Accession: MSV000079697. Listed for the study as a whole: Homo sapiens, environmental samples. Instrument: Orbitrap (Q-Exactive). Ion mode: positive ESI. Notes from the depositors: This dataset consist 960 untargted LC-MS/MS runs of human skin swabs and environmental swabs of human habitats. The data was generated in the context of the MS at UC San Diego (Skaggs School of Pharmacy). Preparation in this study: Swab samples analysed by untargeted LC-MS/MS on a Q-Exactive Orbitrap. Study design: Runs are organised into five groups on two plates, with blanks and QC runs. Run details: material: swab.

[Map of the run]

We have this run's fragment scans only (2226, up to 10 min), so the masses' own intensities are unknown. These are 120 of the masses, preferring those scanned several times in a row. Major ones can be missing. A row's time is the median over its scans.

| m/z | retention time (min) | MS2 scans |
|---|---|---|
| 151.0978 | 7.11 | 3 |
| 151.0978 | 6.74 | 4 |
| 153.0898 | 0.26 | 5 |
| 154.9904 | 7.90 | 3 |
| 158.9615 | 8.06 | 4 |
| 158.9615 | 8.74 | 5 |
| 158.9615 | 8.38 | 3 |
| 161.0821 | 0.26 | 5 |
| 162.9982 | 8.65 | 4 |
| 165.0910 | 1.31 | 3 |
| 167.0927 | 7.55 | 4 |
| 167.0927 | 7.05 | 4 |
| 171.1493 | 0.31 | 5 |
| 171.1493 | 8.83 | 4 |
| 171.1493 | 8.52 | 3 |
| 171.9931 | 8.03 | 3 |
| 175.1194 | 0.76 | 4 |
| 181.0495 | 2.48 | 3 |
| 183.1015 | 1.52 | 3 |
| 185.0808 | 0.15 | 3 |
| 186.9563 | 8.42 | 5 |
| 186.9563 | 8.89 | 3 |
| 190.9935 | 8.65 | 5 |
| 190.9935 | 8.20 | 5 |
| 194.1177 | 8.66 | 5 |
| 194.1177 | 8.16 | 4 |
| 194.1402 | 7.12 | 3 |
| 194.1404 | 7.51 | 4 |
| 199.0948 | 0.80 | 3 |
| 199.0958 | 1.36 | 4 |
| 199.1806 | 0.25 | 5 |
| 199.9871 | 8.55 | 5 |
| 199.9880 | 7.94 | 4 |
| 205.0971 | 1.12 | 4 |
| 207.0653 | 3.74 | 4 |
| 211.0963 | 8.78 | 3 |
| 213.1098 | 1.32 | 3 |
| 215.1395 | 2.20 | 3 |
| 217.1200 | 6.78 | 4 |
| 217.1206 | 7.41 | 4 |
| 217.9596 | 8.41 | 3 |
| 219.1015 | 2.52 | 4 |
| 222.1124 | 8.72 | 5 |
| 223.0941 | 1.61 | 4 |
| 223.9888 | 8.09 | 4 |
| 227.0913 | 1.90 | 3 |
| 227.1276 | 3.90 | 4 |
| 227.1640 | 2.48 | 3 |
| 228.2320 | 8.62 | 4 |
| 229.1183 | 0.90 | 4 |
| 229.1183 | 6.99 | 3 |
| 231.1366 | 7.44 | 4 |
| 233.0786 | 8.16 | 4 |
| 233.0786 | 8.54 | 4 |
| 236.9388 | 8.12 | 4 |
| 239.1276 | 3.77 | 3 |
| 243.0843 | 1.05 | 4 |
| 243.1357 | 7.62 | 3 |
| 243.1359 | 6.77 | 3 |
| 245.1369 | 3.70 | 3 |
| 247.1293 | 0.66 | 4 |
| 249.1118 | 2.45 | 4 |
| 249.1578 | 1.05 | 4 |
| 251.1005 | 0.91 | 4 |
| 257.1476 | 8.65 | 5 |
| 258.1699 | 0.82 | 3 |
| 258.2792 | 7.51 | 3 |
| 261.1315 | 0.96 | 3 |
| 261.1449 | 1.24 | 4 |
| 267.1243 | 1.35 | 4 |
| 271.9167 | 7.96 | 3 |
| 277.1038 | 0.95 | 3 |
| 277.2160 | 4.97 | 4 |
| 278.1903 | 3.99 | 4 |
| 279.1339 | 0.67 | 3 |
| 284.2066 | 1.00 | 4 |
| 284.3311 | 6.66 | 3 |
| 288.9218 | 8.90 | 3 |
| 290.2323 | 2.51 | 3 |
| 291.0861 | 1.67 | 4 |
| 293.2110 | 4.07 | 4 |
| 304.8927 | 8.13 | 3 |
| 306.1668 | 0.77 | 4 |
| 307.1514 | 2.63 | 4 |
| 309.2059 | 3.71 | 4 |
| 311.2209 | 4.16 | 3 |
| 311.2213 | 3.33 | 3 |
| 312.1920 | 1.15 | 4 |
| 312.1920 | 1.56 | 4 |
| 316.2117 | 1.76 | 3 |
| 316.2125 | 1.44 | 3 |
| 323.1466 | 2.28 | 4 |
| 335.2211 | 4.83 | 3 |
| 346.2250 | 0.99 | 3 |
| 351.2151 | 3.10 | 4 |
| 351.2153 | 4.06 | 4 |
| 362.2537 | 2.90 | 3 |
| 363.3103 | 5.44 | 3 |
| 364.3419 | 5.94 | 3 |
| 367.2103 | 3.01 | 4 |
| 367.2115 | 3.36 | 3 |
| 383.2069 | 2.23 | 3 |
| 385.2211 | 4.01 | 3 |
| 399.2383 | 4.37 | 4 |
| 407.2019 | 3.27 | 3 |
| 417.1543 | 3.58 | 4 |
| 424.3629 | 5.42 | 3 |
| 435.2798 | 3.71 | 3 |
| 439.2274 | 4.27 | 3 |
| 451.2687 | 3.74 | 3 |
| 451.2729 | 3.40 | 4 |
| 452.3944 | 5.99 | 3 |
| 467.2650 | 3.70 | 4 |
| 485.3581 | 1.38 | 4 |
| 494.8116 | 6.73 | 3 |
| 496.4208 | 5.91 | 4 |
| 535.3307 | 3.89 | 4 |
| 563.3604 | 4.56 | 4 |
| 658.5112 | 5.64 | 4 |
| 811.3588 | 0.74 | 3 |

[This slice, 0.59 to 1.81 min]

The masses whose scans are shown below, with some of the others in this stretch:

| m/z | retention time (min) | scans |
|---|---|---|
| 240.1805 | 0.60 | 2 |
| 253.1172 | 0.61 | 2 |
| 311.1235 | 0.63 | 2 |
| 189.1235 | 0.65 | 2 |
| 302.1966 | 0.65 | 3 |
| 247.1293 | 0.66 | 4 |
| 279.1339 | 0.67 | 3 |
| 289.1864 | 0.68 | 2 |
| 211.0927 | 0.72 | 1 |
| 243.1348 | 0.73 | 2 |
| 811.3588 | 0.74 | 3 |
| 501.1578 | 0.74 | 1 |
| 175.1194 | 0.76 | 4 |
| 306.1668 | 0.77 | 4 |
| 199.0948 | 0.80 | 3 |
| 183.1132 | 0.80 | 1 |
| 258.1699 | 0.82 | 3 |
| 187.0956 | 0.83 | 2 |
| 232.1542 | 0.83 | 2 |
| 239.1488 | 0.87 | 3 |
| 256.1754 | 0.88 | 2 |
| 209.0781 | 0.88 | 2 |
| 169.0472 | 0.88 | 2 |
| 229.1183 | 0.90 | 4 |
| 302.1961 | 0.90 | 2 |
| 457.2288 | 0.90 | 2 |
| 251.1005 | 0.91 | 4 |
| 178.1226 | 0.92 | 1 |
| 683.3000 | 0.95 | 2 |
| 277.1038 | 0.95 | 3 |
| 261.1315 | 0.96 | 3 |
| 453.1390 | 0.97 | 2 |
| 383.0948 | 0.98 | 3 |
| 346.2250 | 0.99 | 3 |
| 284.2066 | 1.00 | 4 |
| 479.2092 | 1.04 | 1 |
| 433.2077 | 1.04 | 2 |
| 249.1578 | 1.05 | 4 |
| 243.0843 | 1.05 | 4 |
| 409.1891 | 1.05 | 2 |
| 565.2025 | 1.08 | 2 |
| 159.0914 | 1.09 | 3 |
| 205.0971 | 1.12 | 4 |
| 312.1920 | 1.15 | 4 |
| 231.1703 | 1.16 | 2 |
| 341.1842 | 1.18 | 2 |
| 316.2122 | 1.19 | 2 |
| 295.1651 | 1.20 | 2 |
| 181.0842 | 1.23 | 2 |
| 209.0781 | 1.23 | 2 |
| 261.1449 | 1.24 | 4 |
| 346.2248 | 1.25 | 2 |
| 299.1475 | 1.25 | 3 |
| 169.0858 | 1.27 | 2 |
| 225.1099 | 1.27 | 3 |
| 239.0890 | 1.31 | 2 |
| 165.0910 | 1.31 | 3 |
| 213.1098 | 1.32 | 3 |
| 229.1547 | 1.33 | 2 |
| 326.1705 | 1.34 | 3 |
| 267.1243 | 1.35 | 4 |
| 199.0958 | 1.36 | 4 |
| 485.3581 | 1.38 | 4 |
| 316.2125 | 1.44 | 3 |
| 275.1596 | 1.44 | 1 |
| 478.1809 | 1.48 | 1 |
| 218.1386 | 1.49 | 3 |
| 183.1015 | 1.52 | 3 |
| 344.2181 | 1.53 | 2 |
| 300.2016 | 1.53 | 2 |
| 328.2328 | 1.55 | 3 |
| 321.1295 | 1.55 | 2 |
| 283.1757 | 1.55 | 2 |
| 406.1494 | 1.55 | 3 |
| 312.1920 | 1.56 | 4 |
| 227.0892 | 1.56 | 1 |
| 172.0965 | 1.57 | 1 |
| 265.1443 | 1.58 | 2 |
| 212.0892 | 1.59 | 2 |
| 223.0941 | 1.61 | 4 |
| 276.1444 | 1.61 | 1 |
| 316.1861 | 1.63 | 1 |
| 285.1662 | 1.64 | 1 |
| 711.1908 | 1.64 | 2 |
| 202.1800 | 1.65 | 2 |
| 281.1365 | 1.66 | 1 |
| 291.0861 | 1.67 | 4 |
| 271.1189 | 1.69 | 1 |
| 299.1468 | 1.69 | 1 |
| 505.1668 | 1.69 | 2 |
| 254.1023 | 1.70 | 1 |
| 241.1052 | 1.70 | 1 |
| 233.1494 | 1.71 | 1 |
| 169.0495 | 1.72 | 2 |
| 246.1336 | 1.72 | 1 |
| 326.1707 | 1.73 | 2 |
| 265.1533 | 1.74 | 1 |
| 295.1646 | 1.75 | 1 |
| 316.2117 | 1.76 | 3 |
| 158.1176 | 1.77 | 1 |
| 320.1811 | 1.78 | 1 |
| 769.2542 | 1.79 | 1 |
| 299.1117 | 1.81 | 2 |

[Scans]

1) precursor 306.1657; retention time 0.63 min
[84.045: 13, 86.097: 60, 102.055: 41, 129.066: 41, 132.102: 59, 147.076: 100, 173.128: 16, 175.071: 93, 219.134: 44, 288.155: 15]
C12H24N3O6+; most likely C12H23N3O6 as [M+H]+. No structure assigned. (p = 0.98). Class: Polypeptides.
Peaks: 84.045 C4H6NO+ | 86.097 C5H12N+ | 102.055 C4H8NO2+ | 129.066 C5H9N2O2+ (loss of C7H15NO4) | 132.102 C6H14NO2+ (loss of C6H10N2O4) | 147.076 C5H11N2O3+ (loss of C7H13NO3) | 173.128 C8H17N2O2+ (loss of C4H7NO4) | 175.071 C6H11N2O4+ (loss of C6H13NO2) | 219.134 C9H19N2O4+ (loss of C3H5NO2) | 288.155 C12H22N3O5+ (loss of H2O)
Possible structures for C12H23N3O6 [M+H]+ (probability): Ser-Ser-Leu, CC(C)CC(NC(=O)C(CO)NC(=O)C(N)CO)C(=O)O, p=0.49 | Ser-Ser-Ile, CCC(C)C(NC(=O)C(CO)NC(=O)C(N)CO)C(=O)O, p=0.10 | none of these, p=0.41

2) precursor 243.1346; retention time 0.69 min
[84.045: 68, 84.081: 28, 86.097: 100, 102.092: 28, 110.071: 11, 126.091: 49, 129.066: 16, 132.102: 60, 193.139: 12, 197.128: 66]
Composition C11H19N2O4+; not identified further. (p = 1.00).
Peaks: 84.045 C4H6NO+ (loss of C7H13NO3) | 84.081 C5H10N+ (loss of C6H9NO4) | 86.097 C5H12N+ (loss of C6H7NO4) | 102.092 C5H12NO+ (loss of C6H7NO3) | 126.091 C7H12NO+ (loss of C4H7NO3) | 129.066 C5H9N2O2+ (loss of C6H10O2) | 132.102 C6H14NO2+ (loss of C5H5NO2) | 197.128 C10H17N2O2+ (loss of CH2O2)
Possible structures (probability): Pyroglutamylleucine, CC(C)CC(NC(=O)C1CCC(=O)N1)C(=O)O as [M+H]+, p=0.22 | CC(C)CC1NC(=O)C(CCC(=O)O)NC1=O as [M+H]+, p=0.11 | Glu-Leu, CC(C)CC(NC(=O)C(N)CCC(=O)O)C(=O)O as [M+H-H2O]+, p=0.06 | PyroglutamylIsoleucine, CCC(C)C(NC(=O)C1CCC(=O)N1)C(=O)O as [M+H]+, p=0.04 | none of these, p=0.57

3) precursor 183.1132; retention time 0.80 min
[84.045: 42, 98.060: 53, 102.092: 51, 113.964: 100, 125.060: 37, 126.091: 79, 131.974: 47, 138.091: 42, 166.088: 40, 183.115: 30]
Ion formula probably C9H15N2O2+. This spectrum alone may not be enough to confirm it. (p = 0.64).
Peaks: 84.045 C4H6NO+ (loss of C5H9NO) | 98.060 C5H8NO+ (loss of C4H7NO) | 102.092 C5H12NO+ (loss of C4H3NO) | 125.060 C7H9O2+ (loss of C2H6N2) | 126.091 C7H12NO+ (loss of C2H3NO) | 138.091 C8H12NO+ (loss of CH3NO) | 183.115 C9H15N2O2+ (precursor)

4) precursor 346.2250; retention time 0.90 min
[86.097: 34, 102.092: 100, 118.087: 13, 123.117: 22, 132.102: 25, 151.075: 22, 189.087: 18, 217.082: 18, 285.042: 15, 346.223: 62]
Low-mass fragments fit 132.102 C6H14NO2+, 123.117 C9H15+, 118.087 C5H12NO2+, 102.092 C5H12NO+, 86.097 C5H12N+. Possible markers: 86.097 (leucine or isoleucine immonium).

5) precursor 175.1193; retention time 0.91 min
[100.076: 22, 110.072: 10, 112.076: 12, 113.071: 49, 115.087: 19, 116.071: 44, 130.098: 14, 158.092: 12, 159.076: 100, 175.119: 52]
Composition C6H15N4O2+; not identified further. (p = 0.92).
Peaks: 100.076 C5H10NO+ (loss of CH5N3O) | 110.072 C5H8N3+ | 113.071 C5H9N2O+ (loss of CH6N2O) | 115.087 C5H11N2O+ (loss of CH4N2O) | 116.071 C5H10NO2+ (loss of CH5N3) | 130.098 C5H12N3O+ (loss of CH3NO) | 158.092 C6H12N3O2+ (loss of NH3) | 175.119 C6H15N4O2+ (precursor)

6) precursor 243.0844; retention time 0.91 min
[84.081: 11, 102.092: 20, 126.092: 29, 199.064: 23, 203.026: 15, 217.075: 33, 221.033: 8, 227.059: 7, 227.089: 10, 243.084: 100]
Low-mass fragments fit 84.081 C5H10N+. Possible markers: 84.081 (lysine or pipecolate immonium).

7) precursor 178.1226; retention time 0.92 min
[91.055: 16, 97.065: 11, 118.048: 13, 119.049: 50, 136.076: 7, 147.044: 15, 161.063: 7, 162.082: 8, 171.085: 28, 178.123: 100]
C11H16NO+; most likely C11H15NO as [M+H]+. No structure assigned.

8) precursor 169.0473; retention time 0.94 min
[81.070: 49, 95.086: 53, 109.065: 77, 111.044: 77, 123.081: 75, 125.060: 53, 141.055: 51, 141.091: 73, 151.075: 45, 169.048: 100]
Ion formula probably C6H10NaO4+. This scan alone may not settle the call. Some main peaks are unassigned, so the spectrum may be mixed.

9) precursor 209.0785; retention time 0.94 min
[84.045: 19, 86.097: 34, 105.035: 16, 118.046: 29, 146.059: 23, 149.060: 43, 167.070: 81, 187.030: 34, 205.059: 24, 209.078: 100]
Low-mass fragments fit 84.045 C4H6NO+. Possible markers: 84.045 (glutamate or glutamine fragment).

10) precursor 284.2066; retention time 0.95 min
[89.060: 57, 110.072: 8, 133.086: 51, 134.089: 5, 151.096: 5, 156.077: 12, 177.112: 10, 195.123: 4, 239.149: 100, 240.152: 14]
[M+NH4]+ of C12H26O6; best candidate, uncertain: 3,6,9,12,15-Pentaoxaheptadecan-1-ol, CCOCCOCCOCCOCCOCCO. (p = 0.53).
Peaks: 89.060 C4H9O2+ | 133.086 C6H13O3+ | 151.096 C6H15O4+ (loss of C6H15NO2) | 239.149 C10H23O6+ (loss of C2H7N)
Possible structures for C12H26O6 [M+NH4]+ (probability): 3,6,9,12,15-Pentaoxaheptadecan-1-ol, CCOCCOCCOCCOCCOCCO, p=0.53 | none of these, p=0.47

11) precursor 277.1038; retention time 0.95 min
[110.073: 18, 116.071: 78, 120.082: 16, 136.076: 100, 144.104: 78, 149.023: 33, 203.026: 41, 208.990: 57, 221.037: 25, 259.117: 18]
Low-mass fragments fit 116.071 C5H10NO2+.

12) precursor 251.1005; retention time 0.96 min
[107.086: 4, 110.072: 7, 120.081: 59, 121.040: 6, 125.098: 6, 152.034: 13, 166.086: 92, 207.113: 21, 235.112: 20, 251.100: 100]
Ion formula probably C10H16N2NaO4+. This scan alone may not settle the call. (p = 0.72).
Peaks: 107.086 C8H11+ (loss of C2H5N2NaO4) | 120.081 C8H10N+ (loss of C2H6NNaO4) | 121.040 C6H5N2O+ | 152.034 C7H6NO3+ | 166.086 C9H12NO2+ (loss of CH4NNaO2) | 251.100 C10H16N2NaO4+ (precursor)
Possible structures for C10H16N2O4 [M+Na]+ (probability): 3-(3,6-dioxo-5-propan-2-ylpiperazin-2-yl)propanoic acid, CC(C)C1NC(=O)C(CCC(=O)O)NC1=O, p=0.23 | none of these, p=0.77

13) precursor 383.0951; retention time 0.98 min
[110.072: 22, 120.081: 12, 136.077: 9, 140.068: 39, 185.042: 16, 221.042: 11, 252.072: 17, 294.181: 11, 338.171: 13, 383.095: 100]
Precursor loses C6H10O5 to 221.042. Low-mass fragments fit 120.081 C8H10N+, 110.072 C5H8N3+. Possible markers: 120.081 (phenylalanine immonium), 110.072 (histidine immonium).

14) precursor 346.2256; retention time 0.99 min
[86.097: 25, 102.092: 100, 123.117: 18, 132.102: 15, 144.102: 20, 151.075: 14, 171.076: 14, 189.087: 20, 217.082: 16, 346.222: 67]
Low-mass fragments fit 144.102 C7H14NO2+, 132.102 C6H14NO2+, 123.117 C9H15+, 102.092 C5H12NO+, 86.097 C5H12N+. Possible markers: 86.097 (leucine or isoleucine immonium).

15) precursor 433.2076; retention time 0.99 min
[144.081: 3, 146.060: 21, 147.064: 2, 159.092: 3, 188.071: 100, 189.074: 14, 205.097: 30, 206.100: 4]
C21H29N4O6+; most likely C21H28N4O6 as [M+H]+. No structure assigned. (p = 0.98).
Peaks: 146.060 C9H8NO+ | 188.071 C11H10NO2+ | 205.097 C11H13N2O2+

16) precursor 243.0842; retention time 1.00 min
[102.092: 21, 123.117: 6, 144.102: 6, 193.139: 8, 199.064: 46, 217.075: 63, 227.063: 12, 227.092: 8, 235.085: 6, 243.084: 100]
Composition C9H16NaO6+; not identified further. Another ion of the same compound would help confirm this. Some main peaks are unassigned, so the spectrum may be mixed.

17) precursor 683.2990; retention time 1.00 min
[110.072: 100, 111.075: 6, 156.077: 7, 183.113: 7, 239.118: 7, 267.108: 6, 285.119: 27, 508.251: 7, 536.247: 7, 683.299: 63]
Low-mass fragments fit 156.077 C6H10N3O2+, 110.072 C5H8N3+. Possible markers: 110.072 (histidine immonium).

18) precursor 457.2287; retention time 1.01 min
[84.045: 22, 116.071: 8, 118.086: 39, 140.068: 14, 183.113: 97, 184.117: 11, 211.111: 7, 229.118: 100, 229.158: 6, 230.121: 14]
Ion formula probably C20H33N4O8+. (p = 0.79).
Peaks: 84.045 C4H6NO+ | 116.071 C5H10NO2+ | 118.086 C5H12NO2+ | 183.113 C9H15N2O2+ | 229.118 C10H17N2O4+

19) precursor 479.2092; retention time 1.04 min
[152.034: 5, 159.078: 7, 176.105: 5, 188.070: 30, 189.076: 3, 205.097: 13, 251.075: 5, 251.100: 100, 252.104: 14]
Ion formula probably C20H32N4NaO8+. (p = 0.50).
Peaks: 152.034 C7H6NO3+ | 159.078 C9H12NaO+ | 176.105 C9H15NNaO+ | 188.070 C11H10NO2+ | 205.097 C11H13N2O2+

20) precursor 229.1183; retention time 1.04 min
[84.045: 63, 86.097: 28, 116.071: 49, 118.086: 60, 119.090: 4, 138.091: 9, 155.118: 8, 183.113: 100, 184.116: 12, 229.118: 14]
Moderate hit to Pyroglutamylvaline, CC(C)C(NC(=O)C1CCC(=O)N1)C(=O)O; C10H16N2O4 as [M+H]+. The formula is firmer than the structure.
Peaks: 84.045 C4H6NO+ (loss of C6H11NO3) | 86.097 C5H12N+ (loss of C5H5NO4) | 116.071 C5H10NO2+ (loss of C5H7NO2) | 118.086 C5H12NO2+ (loss of C5H5NO2) | 138.091 C8H12NO+ (loss of C2H5NO3) | 155.118 C8H15N2O+ (loss of C2H2O3) | 183.113 C9H15N2O2+ (loss of CH2O2) | 229.118 C10H17N2O4+ (precursor)

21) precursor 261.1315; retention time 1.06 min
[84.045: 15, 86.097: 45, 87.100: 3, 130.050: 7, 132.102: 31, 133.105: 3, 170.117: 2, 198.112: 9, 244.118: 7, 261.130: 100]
Reads as inorganic or metal-containing ion. This scan alone may not settle the call. (p = 0.75)

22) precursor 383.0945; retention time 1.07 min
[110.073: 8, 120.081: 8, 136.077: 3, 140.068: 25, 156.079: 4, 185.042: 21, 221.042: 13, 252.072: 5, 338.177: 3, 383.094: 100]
Precursor loses C6H10O5 to 221.042. Low-mass fragments fit 120.081 C8H10N+. Possible markers: 120.081 (phenylalanine immonium).

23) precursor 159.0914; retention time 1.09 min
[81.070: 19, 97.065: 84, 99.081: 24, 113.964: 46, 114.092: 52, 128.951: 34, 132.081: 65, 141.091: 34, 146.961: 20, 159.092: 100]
Composition C10H11N2+; not identified further. This scan alone may not settle the call. Some main peaks are unassigned, so the spectrum may be mixed.

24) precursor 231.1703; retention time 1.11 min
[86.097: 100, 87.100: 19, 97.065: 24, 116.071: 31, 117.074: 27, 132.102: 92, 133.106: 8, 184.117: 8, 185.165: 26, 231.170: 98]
C11H23N2O3+; most likely C11H22N2O3 as [M+H]+. No structure assigned. (p = 0.98).
Peaks: 86.097 C5H12N+ (loss of C6H11NO3) | 97.065 C6H9O+ (loss of C5H14N2O2) | 116.071 C5H10NO2+ (loss of C6H13NO) | 132.102 C6H14NO2+ (loss of C5H9NO) | 185.165 C10H21N2O+ (loss of CH2O2) | 231.170 C11H23N2O3+ (precursor)
Possible structures for C11H22N2O3 [M+H]+ (probability): Valylleucine, CC(C)CC(NC(=O)C(N)C(C)C)C(=O)O, p=0.07 | ValylIsoleucine, CCC(C)C(NC(=O)C(N)C(C)C)C(=O)O, p=0.07 | Leucylvaline, CC(C)CC(N)C(=O)NC(C(=O)O)C(C)C, p=0.05 | CCCCNCC(=O)NC(C(=O)O)C(C)C, p=0.03 | 2-(5-aminopentanoylamino)-4-methylpentanoic acid, CC(C)CC(NC(=O)CCCCN)C(=O)O, p=0.03 | none of these, p=0.75

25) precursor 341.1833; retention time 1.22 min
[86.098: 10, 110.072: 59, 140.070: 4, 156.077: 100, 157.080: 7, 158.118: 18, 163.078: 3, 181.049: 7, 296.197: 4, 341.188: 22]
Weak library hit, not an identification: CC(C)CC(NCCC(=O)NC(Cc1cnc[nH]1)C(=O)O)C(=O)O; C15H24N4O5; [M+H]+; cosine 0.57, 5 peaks. Low-mass fragments fit 156.077 C6H10N3O2+, 110.072 C5H8N3+. Possible markers: 110.072 (histidine immonium).

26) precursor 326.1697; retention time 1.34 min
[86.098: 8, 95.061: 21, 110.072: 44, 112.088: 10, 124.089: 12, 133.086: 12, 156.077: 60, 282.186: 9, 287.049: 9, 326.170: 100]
C15H24N3O5+; most likely C15H23N3O5 as [M+H]+. No structure assigned. (p = 0.92).
Peaks: 95.061 C5H7N2+ | 110.072 C5H8N3+ | 133.086 C6H13O3+ (loss of C9H11N3O2) | 156.077 C6H10N3O2+ (loss of C9H14O3) | 326.170 C15H24N3O5+ (precursor)
Possible structures for C15H23N3O5 [M+H]+ (probability): O=C(O)CCCCCCCC(=O)NC(Cc1cnc[nH]1)C(=O)O (in silico), p=0.15 | none of these, p=0.85

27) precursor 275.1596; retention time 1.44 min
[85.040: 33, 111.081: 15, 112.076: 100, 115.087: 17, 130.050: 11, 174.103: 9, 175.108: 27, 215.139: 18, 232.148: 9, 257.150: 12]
C12H23N2O5+; most likely C12H22N2O5 as [M+H]+. No structure assigned. (p = 0.80). Class: Carboxylic acids and derivatives.
Peaks: 85.040 C3H5N2O+ (loss of C9H18O4) | 111.081 C7H11O+ (loss of C5H12N2O4) | 112.076 C6H10NO+ (loss of C6H13NO4) | 115.087 C5H11N2O+ (loss of C7H12O4) | 130.050 C5H8NO3+ (loss of C7H15NO2) | 175.108 C7H15N2O3+ (loss of C5H8O2) | 215.139 C10H19N2O3+ (loss of C2H4O2) | 257.150 C12H21N2O4+ (loss of H2O)

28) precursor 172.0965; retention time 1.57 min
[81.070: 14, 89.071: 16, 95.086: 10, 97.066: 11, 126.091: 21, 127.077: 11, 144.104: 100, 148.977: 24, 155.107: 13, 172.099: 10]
Composition C8H14NO3+; not identified further. Another ion of the same compound would help confirm this.

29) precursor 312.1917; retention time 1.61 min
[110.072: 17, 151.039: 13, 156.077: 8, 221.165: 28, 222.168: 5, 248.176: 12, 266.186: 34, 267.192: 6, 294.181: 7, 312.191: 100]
Composition C15H26N3O4+; not identified further. (p = 0.93). Class: Carboxylic acids and derivatives.
Peaks: 110.072 C5H8N3+ | 151.039 C8H7O3+ (loss of C7H19N3O) | 156.077 C6H10N3O2+ (loss of C9H16O2) | 221.165 C13H21N2O+ (loss of C2H5NO3) | 248.176 C14H22N3O+ (loss of CH2O2 + H2O) | 266.186 C14H24N3O2+ (loss of CH2O2) | 294.181 C15H24N3O3+ (loss of H2O) | 312.191 C15H26N3O4+ (precursor)

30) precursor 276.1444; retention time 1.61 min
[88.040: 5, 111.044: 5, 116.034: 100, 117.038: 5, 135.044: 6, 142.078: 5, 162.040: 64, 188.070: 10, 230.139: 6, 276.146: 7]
Ion formula probably C12H22NO6+. (p = 0.69).
Peaks: 88.040 C3H6NO2+ (loss of C9H16O4) | 111.044 C6H7O2+ (loss of C6H15NO4) | 116.034 C4H6NO3+ (loss of C8H16O3) | 135.044 C8H7O2+ | 162.040 C5H8NO5+ (loss of C7H14O) | 188.070 C11H10NO2+ | 230.139 C11H20NO4+ (loss of CH2O2) | 276.146 C12H22NO6+ (precursor)

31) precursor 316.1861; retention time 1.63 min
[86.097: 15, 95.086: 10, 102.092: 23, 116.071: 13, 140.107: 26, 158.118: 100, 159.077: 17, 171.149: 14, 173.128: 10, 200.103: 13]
Ion formula probably C14H26N3O5+. (p = 0.82).
Peaks: 86.097 C5H12N+ | 95.086 C7H11+ | 102.092 C5H12NO+ | 116.071 C5H10NO2+ | 140.107 C8H14NO+ (loss of C6H12N2O4) | 158.118 C8H16NO2+ (loss of C6H10N2O3) | 159.077 C6H11N2O3+ (loss of C8H15NO2) | 171.149 C9H19N2O+ (loss of C5H7NO4) | 173.128 C8H17N2O2+ (loss of C6H9NO3) | 200.103 C8H14N3O3+ (loss of C6H12O2)

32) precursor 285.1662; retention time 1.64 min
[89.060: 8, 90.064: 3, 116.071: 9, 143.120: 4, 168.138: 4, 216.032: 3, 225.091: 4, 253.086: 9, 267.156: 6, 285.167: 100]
Precursor loses H2O to 267.156. Low-mass fragments fit 89.060 C4H9O2+. Possible markers: 89.060 (polyethylene glycol unit).

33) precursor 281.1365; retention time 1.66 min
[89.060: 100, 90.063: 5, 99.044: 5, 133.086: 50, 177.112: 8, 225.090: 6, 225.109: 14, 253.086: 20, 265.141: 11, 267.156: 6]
Low-mass fragments fit 133.086 C6H13O3+, 99.044 C5H7O2+, 89.060 C4H9O2+. Possible markers: 133.086 (polyethylene glycol unit), 89.060 (polyethylene glycol unit).

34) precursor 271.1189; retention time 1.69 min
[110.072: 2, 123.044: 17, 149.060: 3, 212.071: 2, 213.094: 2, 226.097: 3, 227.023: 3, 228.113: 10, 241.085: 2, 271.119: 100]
Formula candidates: C14H15N4O2+, score 0.82. Top candidate: [M+H]+ of C14H14N4O2. If C14H15N4O2+: peaks explained: 228.113 C13H14N3O+, 226.097 C13H12N3O+, 212.071 C13H10NO2+, 149.060 C9H9O2+, 123.044 C7H7O2+, 110.072 C5H8N3+. Precursor loses HNCO to 228.113, CH3NO to 226.097.

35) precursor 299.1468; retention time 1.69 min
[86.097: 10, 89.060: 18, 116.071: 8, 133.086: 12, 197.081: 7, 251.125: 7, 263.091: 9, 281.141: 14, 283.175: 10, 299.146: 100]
Low-mass fragments fit 116.071 C5H10NO2+, 89.060 C4H9O2+, 86.097 C5H12N+. Possible markers: 89.060 (polyethylene glycol unit), 86.097 (leucine or isoleucine immonium).

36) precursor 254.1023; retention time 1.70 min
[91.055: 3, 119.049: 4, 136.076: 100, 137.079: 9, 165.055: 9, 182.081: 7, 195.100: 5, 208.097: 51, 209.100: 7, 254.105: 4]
[M+H]+ of C12H15NO5, probably N-Lactoyl-tyrosine (N-Lac-Tyr), CC(O)C(=O)NC(Cc1ccc(O)cc1)C(=O)O. (p = 0.87).
Peaks: 136.076 C8H10NO+ tyrosine immonium | 165.055 C9H9O3+ (*C(Cc1ccc(O)cc1)C(=O)O) | 182.081 C9H12NO3+ (*NC(Cc1ccc(O)cc1)C(=O)O) | 208.097 C11H14NO3+ (loss of CH2O2) | 254.105 C12H16NO5+ (precursor)
Possible structures for C12H15NO5 [M+H]+ (probability): N-Lactoyl-tyrosine (N-Lac-Tyr), CC(O)C(=O)NC(Cc1ccc(O)cc1)C(=O)O, p=0.87 | none of these, p=0.13

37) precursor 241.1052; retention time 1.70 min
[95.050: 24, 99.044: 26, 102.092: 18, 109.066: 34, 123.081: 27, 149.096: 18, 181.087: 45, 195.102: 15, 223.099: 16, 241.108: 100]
Low-mass fragments fit 102.092 C5H12NO+, 99.044 C5H7O2+.

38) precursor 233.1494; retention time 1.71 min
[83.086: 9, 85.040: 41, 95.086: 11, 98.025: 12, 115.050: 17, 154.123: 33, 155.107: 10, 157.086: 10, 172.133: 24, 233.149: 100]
C10H21N2O4+; most likely C10H20N2O4 as [M+H]+. No structure assigned. (p = 0.81).
Peaks: 83.086 C6H11+ (loss of C4H10N2O4) | 85.040 C3H5N2O+ (loss of C7H16O3) | 95.086 C7H11+ (loss of C3H10N2O4) | 115.050 C4H7N2O2+ (loss of C6H14O2) | 154.123 C9H16NO+ (loss of CH5NO3) | 155.107 C9H15O2+ (loss of CH6N2O2) | 157.086 C8H13O3+ (loss of C2H8N2O) | 172.133 C9H18NO2+ (loss of CH3NO2) | 233.149 C10H21N2O4+ (precursor)

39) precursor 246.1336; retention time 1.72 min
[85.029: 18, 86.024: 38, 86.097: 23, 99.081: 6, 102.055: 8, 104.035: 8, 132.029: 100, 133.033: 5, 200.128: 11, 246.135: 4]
C11H20NO5+; most likely C11H19NO5 as [M+H]+. No structure assigned. (p = 0.98).
Peaks: 85.029 C4H5O2+ (loss of C7H15NO3) | 86.024 C3H4NO2+ (loss of C8H16O3) | 86.097 C5H12N+ (loss of C6H8O5) | 99.081 C6H11O+ (loss of C5H9NO4) | 102.055 C4H8NO2+ (loss of C7H12O3) | 104.035 C3H6NO3+ (loss of C8H14O2) | 132.029 C4H6NO4+ (loss of C7H14O) | 200.128 C10H18NO3+ (loss of CH2O2) | 246.135 C11H20NO5+ (precursor)
Possible structures for C11H19NO5 [M+H]+ (probability): CCCCCC(=O)CC(NCC(=O)O)C(=O)O (in silico), p=0.20 | none of these, p=0.80

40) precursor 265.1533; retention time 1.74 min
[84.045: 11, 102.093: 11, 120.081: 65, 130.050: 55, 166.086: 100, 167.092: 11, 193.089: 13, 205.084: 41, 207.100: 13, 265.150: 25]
Ion formula probably C14H21N2O3+. This scan alone may not settle the call. (p = 0.64).
Peaks: 84.045 C4H6NO+ (loss of C10H15NO2) | 120.081 C8H10N+ (loss of C6H11NO3) | 130.050 C5H8NO3+ (loss of C9H13N) | 166.086 C9H12NO2+ (loss of C5H9NO) | 193.089 C14H11N+•

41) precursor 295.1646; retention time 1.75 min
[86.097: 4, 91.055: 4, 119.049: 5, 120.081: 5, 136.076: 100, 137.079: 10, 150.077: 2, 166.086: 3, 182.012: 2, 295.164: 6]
[M+H]+ of C15H22N2O4: H-Tyr-Leu-OH, CC(C)CC(NC(=O)C(N)Cc1ccc(O)cc1)C(=O)O, or an isomer much like it. (p = 0.94).
Peaks: 119.049 C8H7O+ (loss of C7H16N2O3) | 120.081 C8H10N+ (loss of C7H13NO4) | 136.076 C8H10NO+ (loss of C7H13NO3) | 295.164 C15H23N2O4+ (precursor)
Possible structures for C15H22N2O4 [M+H]+ (probability): H-Tyr-Leu-OH, CC(C)CC(NC(=O)C(N)Cc1ccc(O)cc1)C(=O)O, p=0.40 | H-Tyr-Ile-OH, CCC(C)C(NC(=O)C(N)Cc1ccc(O)cc1)C(=O)O, p=0.09 | none of these, p=0.51

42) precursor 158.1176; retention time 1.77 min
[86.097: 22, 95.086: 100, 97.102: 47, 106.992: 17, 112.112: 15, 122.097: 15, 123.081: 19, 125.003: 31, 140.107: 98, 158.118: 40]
Composition C8H16NO2+; not identified further. (p = 0.99).
Peaks: 86.097 C5H12N+ (loss of C3H4O2) | 95.086 C7H11+ (loss of CH5NO2) | 97.102 C7H13+ (loss of CH3NO2) | 112.112 C7H14N+ (loss of CH2O2) | 122.097 C8H12N+ (loss of 2 H2O) | 123.081 C8H11O+ (loss of H2O + NH3) | 140.107 C8H14NO+ (loss of H2O) | 158.118 C8H16NO2+ (precursor)

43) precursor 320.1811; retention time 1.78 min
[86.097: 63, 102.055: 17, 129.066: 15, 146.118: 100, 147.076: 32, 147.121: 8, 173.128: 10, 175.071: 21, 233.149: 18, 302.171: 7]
C13H26N3O6+; most likely C13H25N3O6 as [M+H]+. No structure assigned. (p = 1.00).
Peaks: 86.097 C5H12N+ | 102.055 C4H8NO2+ | 129.066 C5H9N2O2+ (loss of C8H17NO4) | 146.118 C7H16NO2+ (loss of C6H10N2O4) | 147.076 C5H11N2O3+ (loss of C8H15NO3) | 173.128 C8H17N2O2+ (loss of C5H9NO4) | 175.071 C6H11N2O4+ (loss of C7H15NO2) | 233.149 C10H21N2O4+ (loss of C3H5NO2) | 302.171 C13H24N3O5+ (loss of H2O)
Possible structures for C13H25N3O6 [M+H]+ (probability): COC(=O)C(CC(C)C)NC(=O)C(CO)NC(=O)C(N)CO (in silico), p=0.19 | CCC(C)C(NC(=O)C(CO)NC(=O)C(N)CO)C(=O)OC (in silico), p=0.03 | none of these, p=0.78

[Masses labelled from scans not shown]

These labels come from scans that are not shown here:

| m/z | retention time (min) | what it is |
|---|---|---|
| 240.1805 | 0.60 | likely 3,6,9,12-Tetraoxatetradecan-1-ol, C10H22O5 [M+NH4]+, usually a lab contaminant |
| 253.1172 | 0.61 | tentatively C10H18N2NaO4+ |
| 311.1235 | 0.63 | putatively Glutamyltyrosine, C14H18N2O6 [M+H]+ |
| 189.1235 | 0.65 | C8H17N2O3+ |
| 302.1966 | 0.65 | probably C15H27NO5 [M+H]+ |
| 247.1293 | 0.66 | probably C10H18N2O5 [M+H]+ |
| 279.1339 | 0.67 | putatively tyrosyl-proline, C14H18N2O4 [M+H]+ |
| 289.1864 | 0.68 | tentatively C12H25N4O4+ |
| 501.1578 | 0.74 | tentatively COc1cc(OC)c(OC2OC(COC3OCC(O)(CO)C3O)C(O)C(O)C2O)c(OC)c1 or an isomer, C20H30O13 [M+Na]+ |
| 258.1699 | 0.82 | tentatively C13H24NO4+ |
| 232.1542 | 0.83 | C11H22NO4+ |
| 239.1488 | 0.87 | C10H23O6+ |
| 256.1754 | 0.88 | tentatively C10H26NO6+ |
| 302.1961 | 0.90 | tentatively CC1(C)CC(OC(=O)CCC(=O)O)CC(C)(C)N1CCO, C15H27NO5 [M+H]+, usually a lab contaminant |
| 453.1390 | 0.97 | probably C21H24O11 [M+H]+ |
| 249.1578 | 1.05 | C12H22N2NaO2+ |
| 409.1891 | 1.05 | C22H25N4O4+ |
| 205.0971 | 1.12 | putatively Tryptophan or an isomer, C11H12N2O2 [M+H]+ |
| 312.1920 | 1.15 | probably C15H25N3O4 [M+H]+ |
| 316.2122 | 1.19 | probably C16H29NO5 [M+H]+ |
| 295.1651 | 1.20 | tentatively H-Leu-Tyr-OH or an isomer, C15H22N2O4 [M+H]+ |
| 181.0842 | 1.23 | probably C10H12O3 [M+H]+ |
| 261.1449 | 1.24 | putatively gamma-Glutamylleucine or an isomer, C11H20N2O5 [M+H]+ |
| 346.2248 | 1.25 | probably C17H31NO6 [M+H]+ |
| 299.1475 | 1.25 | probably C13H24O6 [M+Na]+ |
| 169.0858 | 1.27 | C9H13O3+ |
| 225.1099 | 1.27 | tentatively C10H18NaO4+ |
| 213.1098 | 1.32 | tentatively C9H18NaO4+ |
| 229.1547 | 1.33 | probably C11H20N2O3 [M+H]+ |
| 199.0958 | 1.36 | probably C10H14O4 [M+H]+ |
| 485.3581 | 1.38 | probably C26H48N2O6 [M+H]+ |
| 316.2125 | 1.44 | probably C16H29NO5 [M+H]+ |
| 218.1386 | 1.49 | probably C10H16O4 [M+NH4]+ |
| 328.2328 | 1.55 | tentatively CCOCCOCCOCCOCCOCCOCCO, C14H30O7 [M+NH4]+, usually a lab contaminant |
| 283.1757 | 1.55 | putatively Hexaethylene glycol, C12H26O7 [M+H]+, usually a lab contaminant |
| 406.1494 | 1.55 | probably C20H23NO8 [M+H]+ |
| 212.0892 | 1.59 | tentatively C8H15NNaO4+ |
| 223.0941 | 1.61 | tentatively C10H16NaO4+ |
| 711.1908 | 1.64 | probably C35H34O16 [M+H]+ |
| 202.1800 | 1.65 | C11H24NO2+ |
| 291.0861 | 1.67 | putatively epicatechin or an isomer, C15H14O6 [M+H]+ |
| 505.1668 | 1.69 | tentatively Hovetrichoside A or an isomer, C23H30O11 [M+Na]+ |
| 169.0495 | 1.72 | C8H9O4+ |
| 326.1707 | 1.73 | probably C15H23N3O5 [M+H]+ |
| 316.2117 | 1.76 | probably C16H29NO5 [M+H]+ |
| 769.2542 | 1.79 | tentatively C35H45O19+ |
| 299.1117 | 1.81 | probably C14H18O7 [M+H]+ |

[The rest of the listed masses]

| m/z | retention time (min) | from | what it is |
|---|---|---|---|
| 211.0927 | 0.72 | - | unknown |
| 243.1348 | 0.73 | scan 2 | C11H19N2O4+ |
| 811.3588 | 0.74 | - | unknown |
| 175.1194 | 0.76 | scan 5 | C6H15N4O2+ |
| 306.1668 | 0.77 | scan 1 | probably C12H23N3O6 [M+H]+ |
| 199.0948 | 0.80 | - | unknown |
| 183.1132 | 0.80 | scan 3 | tentatively C9H15N2O2+ |
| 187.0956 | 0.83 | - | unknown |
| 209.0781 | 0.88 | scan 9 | unknown |
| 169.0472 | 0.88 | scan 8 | tentatively C6H10NaO4+ (the spectrum may be mixed) |
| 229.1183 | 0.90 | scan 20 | tentatively Pyroglutamylvaline or an isomer, C10H16N2O4 [M+H]+ |
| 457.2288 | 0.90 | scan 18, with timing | probably [2M+H]+ of the molecule that gives 229.1183 (tentatively Pyroglutamylvaline or an isomer) |
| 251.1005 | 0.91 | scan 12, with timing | probably [M+Na]+ of the molecule that gives 229.1183 (tentatively Pyroglutamylvaline or an isomer) |
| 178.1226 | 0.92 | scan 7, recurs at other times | probably C11H15NO [M+H]+ (perhaps background, or a peak's tail) |
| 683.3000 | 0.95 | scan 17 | unknown |
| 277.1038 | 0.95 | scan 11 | unknown |
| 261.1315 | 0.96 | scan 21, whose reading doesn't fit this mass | unknown |
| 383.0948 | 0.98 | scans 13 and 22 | unknown |
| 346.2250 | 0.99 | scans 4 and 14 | unknown |
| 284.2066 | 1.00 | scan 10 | tentatively 3,6,9,12,15-Pentaoxaheptadecan-1-ol, C12H26O6 [M+NH4]+, usually a lab contaminant |
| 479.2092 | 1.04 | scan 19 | tentatively C20H32N4NaO8+ |
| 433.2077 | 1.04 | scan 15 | probably C21H28N4O6 [M+H]+ |
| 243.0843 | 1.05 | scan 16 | probably C9H16NaO6+ (the spectrum may be mixed) |
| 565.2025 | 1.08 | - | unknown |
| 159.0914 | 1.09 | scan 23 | probably C10H11N2+ (the spectrum may be mixed) |
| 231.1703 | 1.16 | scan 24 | probably C11H22N2O3 [M+H]+ |
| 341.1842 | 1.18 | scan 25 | unknown |
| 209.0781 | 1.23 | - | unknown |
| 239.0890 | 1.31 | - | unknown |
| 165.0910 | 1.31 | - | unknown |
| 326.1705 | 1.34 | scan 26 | probably C15H23N3O5 [M+H]+ |
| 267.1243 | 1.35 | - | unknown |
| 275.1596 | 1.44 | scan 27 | probably C12H22N2O5 [M+H]+ |
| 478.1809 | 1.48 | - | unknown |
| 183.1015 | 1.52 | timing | probably [M+H-H2O]+ of the molecule that gives 218.1386 (C10H16O4) |
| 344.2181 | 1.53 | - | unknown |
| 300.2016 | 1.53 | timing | probably [M+NH4]+ of the molecule that gives 283.1757 (putatively Hexaethylene glycol), usually a lab contaminant |
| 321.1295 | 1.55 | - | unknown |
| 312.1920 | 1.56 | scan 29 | C15H26N3O4+ |
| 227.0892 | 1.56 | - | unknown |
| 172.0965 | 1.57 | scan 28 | probably C8H14NO3+ |
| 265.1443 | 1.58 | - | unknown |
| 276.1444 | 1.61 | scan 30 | tentatively C12H22NO6+ |
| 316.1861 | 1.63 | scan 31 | tentatively C14H26N3O5+ |
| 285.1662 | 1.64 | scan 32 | unknown |
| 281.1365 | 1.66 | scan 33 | unknown |
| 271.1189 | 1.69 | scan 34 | unknown |
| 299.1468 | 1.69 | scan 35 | unknown |
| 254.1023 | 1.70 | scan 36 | likely N-Lactoyl-tyrosine (N-Lac-Tyr), C12H15NO5 [M+H]+ |
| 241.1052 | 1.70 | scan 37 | unknown |
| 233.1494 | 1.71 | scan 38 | probably C10H20N2O4 [M+H]+ |
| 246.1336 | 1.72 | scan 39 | probably C11H19NO5 [M+H]+ |
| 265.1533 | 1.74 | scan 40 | tentatively C14H21N2O3+ |
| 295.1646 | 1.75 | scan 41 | H-Tyr-Leu-OH or an isomer, C15H22N2O4 [M+H]+ |
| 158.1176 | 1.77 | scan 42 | C8H16NO2+ |
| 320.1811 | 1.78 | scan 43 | probably C13H25N3O6 [M+H]+ |

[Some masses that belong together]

- At 0.90 min, 3 masses probably come from one molecule, tentatively Pyroglutamylvaline or an isomer (C10H16N2O4): 229.1183 [M+H]+, 251.1005 [M+Na]+ and 457.2288 [2M+H]+.
- At 1.49 min, 2 masses probably come from one molecule, C10H16O4: 218.1386 [M+NH4]+ and 183.1015 [M+H-H2O]+.
- At 1.55 min, 2 masses probably come from one molecule, putatively Hexaethylene glycol (C12H26O7), usually a lab contaminant: 283.1757 [M+H]+ and 300.2016 [M+NH4]+.